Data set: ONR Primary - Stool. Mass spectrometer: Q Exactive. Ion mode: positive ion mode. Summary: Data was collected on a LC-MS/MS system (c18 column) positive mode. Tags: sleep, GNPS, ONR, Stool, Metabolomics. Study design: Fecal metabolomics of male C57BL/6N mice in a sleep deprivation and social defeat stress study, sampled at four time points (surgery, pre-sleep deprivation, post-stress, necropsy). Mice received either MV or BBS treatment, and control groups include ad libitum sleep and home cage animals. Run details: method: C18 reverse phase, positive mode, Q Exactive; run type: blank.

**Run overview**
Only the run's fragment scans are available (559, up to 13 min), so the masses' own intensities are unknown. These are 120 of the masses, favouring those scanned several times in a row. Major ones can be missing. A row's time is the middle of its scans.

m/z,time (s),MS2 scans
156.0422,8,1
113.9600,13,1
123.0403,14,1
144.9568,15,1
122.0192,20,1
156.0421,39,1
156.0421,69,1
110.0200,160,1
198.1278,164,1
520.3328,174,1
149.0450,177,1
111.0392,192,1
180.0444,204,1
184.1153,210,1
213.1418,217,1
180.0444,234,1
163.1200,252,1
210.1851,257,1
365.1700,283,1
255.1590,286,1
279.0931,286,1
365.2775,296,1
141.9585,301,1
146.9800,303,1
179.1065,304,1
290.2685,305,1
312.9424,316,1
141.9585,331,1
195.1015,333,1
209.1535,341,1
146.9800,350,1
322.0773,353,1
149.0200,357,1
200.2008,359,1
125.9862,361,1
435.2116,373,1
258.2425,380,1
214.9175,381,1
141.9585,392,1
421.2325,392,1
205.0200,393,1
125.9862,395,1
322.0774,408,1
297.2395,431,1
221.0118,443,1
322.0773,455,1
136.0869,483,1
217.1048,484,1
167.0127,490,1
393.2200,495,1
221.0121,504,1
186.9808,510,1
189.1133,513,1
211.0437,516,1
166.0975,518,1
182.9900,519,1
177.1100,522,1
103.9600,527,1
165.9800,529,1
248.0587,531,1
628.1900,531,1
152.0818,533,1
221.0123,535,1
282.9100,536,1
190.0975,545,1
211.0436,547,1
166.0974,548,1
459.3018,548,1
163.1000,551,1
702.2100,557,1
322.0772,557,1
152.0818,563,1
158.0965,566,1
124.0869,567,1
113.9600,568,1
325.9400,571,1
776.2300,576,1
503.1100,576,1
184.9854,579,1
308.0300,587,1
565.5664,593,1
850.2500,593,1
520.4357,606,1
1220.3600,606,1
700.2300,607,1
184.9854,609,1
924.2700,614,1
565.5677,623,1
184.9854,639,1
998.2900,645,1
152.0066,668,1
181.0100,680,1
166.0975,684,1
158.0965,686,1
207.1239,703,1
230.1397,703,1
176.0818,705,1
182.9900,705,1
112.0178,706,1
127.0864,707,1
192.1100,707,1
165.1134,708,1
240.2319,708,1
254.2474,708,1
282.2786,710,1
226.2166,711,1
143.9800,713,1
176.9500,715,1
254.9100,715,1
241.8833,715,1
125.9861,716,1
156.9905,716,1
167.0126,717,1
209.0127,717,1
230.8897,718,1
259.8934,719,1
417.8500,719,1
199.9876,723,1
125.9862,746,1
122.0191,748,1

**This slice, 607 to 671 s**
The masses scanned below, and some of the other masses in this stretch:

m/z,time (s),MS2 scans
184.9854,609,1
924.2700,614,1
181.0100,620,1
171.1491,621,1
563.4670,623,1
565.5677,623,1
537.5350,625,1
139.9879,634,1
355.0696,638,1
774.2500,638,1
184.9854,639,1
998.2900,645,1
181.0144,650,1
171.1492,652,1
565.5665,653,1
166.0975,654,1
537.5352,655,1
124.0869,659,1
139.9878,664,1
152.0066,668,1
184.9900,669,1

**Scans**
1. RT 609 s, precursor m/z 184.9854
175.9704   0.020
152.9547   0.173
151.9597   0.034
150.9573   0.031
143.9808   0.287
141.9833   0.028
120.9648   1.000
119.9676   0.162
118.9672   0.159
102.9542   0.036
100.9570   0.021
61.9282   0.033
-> Reads as inorganic or metal-containing ion. Confidence 0.80.

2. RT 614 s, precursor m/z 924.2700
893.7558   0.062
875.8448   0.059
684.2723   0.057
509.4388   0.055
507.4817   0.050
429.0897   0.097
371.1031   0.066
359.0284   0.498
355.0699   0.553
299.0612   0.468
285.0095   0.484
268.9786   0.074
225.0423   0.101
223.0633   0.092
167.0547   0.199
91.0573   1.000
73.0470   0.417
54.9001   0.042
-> Reads as siloxane background ion. Confidence 0.95.

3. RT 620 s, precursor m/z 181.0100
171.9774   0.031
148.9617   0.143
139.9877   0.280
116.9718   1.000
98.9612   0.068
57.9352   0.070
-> Reads as inorganic or metal-containing ion. Confidence 0.80.

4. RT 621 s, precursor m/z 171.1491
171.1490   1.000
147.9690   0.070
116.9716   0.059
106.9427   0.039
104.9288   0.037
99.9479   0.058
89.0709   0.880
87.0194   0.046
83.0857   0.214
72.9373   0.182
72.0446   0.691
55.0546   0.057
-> Tentatively 3-Cyclohexyl-1,1-dimethylurea, CN(C)C(=O)NC1CCCCC1 (C9H18N2O, [M+H]+). Confidence 0.58.
Candidates for C9H18N2O [M+H]+, with the chance of each:
3-Cyclohexyl-1,1-dimethylurea, CN(C)C(=O)NC1CCCCC1 (58%)
something else (42%)
Annotated peaks:
171.1490 = precursor
89.0709 = C3H9N2O+ (C6H10 lost)
83.0857 = C6H11+ (C3H8N2O lost)
72.0446 = C3H6NO+ (C6H13N lost)
55.0546 = C4H7+ (C5H12N2O lost)

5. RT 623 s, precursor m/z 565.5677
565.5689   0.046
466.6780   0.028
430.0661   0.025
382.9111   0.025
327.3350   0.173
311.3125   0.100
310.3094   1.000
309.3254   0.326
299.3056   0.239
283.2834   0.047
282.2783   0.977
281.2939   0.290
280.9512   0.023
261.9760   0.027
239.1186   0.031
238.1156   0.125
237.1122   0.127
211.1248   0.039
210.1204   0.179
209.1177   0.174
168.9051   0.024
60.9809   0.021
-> Likely N-[2-(hexadecanoylamino)ethyl]octadecanamide, CCCCCCCCCCCCCCCCCC(=O)NCCNC(=O)CCCCCCCCCCCCCCC or a close isomer (C36H72N2O2, [M+H]+). Confidence 0.72.
Annotated peaks:
565.5689 = precursor
310.3094 = C20H40NO+
309.3254 = C20H41N2+
299.3056 = C18H39N2O+
282.2783 = C18H36NO+
281.2939 = C18H37N2+

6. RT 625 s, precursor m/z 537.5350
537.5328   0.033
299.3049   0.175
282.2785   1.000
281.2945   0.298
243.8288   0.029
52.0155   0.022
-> Likely N-[2-(hexadecanoylamino)ethyl]hexadecanamide, CCCCCCCCCCCCCCCC(=O)NCCNC(=O)CCCCCCCCCCCCCCC or a close isomer (C34H68N2O2, [M+H]+). Confidence 0.73. Class: Fatty Acyls.
Annotated peaks:
537.5328 = precursor
299.3049 = C18H39N2O+
282.2785 = C18H36NO+
281.2945 = C18H37N2+

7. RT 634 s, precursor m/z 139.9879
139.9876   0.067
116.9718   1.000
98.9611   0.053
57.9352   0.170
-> Reads as inorganic or metal-containing ion. Confidence 0.80.

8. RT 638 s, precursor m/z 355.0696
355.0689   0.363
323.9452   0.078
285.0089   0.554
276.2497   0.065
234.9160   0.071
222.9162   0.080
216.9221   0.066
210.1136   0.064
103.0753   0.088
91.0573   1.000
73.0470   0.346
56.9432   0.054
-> Reads as siloxane background ion. Confidence 0.95.

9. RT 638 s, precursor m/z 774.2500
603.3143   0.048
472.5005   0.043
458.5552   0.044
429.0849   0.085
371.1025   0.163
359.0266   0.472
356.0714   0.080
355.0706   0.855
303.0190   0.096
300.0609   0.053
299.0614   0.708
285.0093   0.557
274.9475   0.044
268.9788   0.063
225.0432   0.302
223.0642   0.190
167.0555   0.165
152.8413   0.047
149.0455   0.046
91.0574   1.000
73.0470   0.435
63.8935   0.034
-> Reads as siloxane background ion. Confidence 0.95.

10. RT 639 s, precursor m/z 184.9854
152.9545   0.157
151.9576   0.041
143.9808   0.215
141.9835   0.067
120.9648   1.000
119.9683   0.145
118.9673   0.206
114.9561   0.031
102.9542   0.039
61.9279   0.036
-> Reads as inorganic or metal-containing ion. Confidence 0.80.

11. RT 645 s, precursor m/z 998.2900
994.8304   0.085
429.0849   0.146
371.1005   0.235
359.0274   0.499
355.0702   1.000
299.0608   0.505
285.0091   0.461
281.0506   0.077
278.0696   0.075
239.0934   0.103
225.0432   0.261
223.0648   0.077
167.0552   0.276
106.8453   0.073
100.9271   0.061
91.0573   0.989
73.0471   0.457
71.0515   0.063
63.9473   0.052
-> Reads as siloxane background ion. Confidence 0.95.

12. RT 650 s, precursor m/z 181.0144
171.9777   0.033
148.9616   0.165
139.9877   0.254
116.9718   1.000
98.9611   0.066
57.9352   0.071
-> Reads as inorganic or metal-containing ion. Confidence 0.80.

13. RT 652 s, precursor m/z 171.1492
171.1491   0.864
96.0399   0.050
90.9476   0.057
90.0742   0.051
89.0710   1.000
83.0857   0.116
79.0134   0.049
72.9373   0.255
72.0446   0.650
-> Tentatively 3-Cyclohexyl-1,1-dimethylurea, CN(C)C(=O)NC1CCCCC1 (C9H18N2O, [M+H]+). Confidence 0.57.
Candidates for C9H18N2O [M+H]+, with the chance of each:
3-Cyclohexyl-1,1-dimethylurea, CN(C)C(=O)NC1CCCCC1 (57%)
something else (43%)
Annotated peaks:
171.1491 = precursor
89.0710 = C3H9N2O+ (C6H10 lost)
83.0857 = C6H11+ (C3H8N2O lost)
72.0446 = C3H6NO+ (C6H13N lost)

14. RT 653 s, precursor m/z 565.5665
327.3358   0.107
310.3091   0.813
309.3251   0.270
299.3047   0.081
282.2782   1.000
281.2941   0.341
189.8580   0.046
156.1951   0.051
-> Likely N-[2-(hexadecanoylamino)ethyl]octadecanamide, CCCCCCCCCCCCCCCCCC(=O)NCCNC(=O)CCCCCCCCCCCCCCC or a close isomer (C36H72N2O2, [M+H]+). Confidence 0.73. Class: Fatty Acyls.
Annotated peaks:
327.3358 = C20H43N2O+
310.3091 = C20H40NO+
309.3251 = C20H41N2+
299.3047 = C18H39N2O+
282.2782 = C18H36NO+
281.2941 = C18H37N2+

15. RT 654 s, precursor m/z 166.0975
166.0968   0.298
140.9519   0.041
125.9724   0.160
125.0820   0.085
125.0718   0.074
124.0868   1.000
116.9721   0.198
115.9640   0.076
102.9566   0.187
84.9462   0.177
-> Ion C8H12N3O+, likely [M+H]+ of C8H11N3O; structure open. This scan alone may not settle the call. Confidence 0.82.
Candidates for C8H11N3O [M+H]+, with the chance of each:
N-(2,5-dimethylpyrimidin-4-yl)acetamide, CC(=O)Nc1nc(C)ncc1C (in silico) (7%)
N-(4,6-dimethylpyrimidin-2-yl)acetamide, CC(=O)Nc1nc(C)cc(C)n1 (4%)
something else (89%)
Annotated peaks:
166.0968 = precursor
125.0718 = C6H9N2O+ (C2H3N lost)
124.0868 = C6H10N3+ (C2H2O lost)

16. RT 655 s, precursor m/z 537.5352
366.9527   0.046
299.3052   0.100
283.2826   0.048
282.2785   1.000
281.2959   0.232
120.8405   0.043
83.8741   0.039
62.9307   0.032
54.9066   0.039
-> [M+H]+ of C34H68N2O2; a weak lead is N-[2-(hexadecanoylamino)ethyl]hexadecanamide, CCCCCCCCCCCCCCCC(=O)NCCNC(=O)CCCCCCCCCCCCCCC or something close to it. Confidence 0.67.
Annotated peaks:
299.3052 = C18H39N2O+
282.2785 = C18H36NO+
281.2959 = C18H37N2+

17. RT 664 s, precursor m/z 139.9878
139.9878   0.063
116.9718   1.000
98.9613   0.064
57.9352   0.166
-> Reads as inorganic or metal-containing ion. Confidence 0.80.

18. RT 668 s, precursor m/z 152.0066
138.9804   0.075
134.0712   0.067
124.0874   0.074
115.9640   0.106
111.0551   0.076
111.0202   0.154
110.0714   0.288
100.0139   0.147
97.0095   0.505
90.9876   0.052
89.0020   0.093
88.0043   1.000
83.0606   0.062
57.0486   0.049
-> Formula: undetermined. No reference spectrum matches.

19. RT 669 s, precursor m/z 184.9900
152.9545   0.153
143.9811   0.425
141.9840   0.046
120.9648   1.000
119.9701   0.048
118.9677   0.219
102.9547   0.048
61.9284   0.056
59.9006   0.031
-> Reads as inorganic or metal-containing ion. Confidence 0.80.

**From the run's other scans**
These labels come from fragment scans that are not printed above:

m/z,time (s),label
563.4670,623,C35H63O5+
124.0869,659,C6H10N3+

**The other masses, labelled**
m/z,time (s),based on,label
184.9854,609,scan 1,probably an inorganic or metal-containing ion
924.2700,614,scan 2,probably a siloxane background ion
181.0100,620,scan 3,probably an inorganic or metal-containing ion
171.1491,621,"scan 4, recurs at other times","tentatively 3-Cyclohexyl-1,1-dimethylurea, C9H18N2O [M+H]+ (perhaps background, or a peak's tail)"
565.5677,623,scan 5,"likely N-[2-(hexadecanoylamino)ethyl]octadecanamide or an isomer, C36H72N2O2 [M+H]+, usually a lab contaminant"
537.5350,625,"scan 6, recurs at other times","likely N-[2-(hexadecanoylamino)ethyl]hexadecanamide or an isomer, C34H68N2O2 [M+H]+, usually a lab contaminant (perhaps background, or a peak's tail)"
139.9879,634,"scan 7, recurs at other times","probably an inorganic or metal-containing ion (perhaps background, or a peak's tail)"
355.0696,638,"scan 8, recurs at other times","probably a siloxane background ion (perhaps background, or a peak's tail)"
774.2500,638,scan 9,probably a siloxane background ion
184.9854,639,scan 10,probably an inorganic or metal-containing ion
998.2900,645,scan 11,probably a siloxane background ion
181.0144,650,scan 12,probably an inorganic or metal-containing ion
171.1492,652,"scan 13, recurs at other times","tentatively 3-Cyclohexyl-1,1-dimethylurea, C9H18N2O [M+H]+ (perhaps background, or a peak's tail)"
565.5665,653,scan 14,"likely N-[2-(hexadecanoylamino)ethyl]octadecanamide or an isomer, C36H72N2O2 [M+H]+, usually a lab contaminant"
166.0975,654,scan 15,probably C8H11N3O [M+H]+
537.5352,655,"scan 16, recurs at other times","tentatively N-[2-(hexadecanoylamino)ethyl]hexadecanamide or an isomer, C34H68N2O2 [M+H]+, usually a lab contaminant (perhaps background, or a peak's tail)"
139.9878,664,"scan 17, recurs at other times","probably an inorganic or metal-containing ion (perhaps background, or a peak's tail)"
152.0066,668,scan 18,not assigned
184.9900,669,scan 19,probably an inorganic or metal-containing ion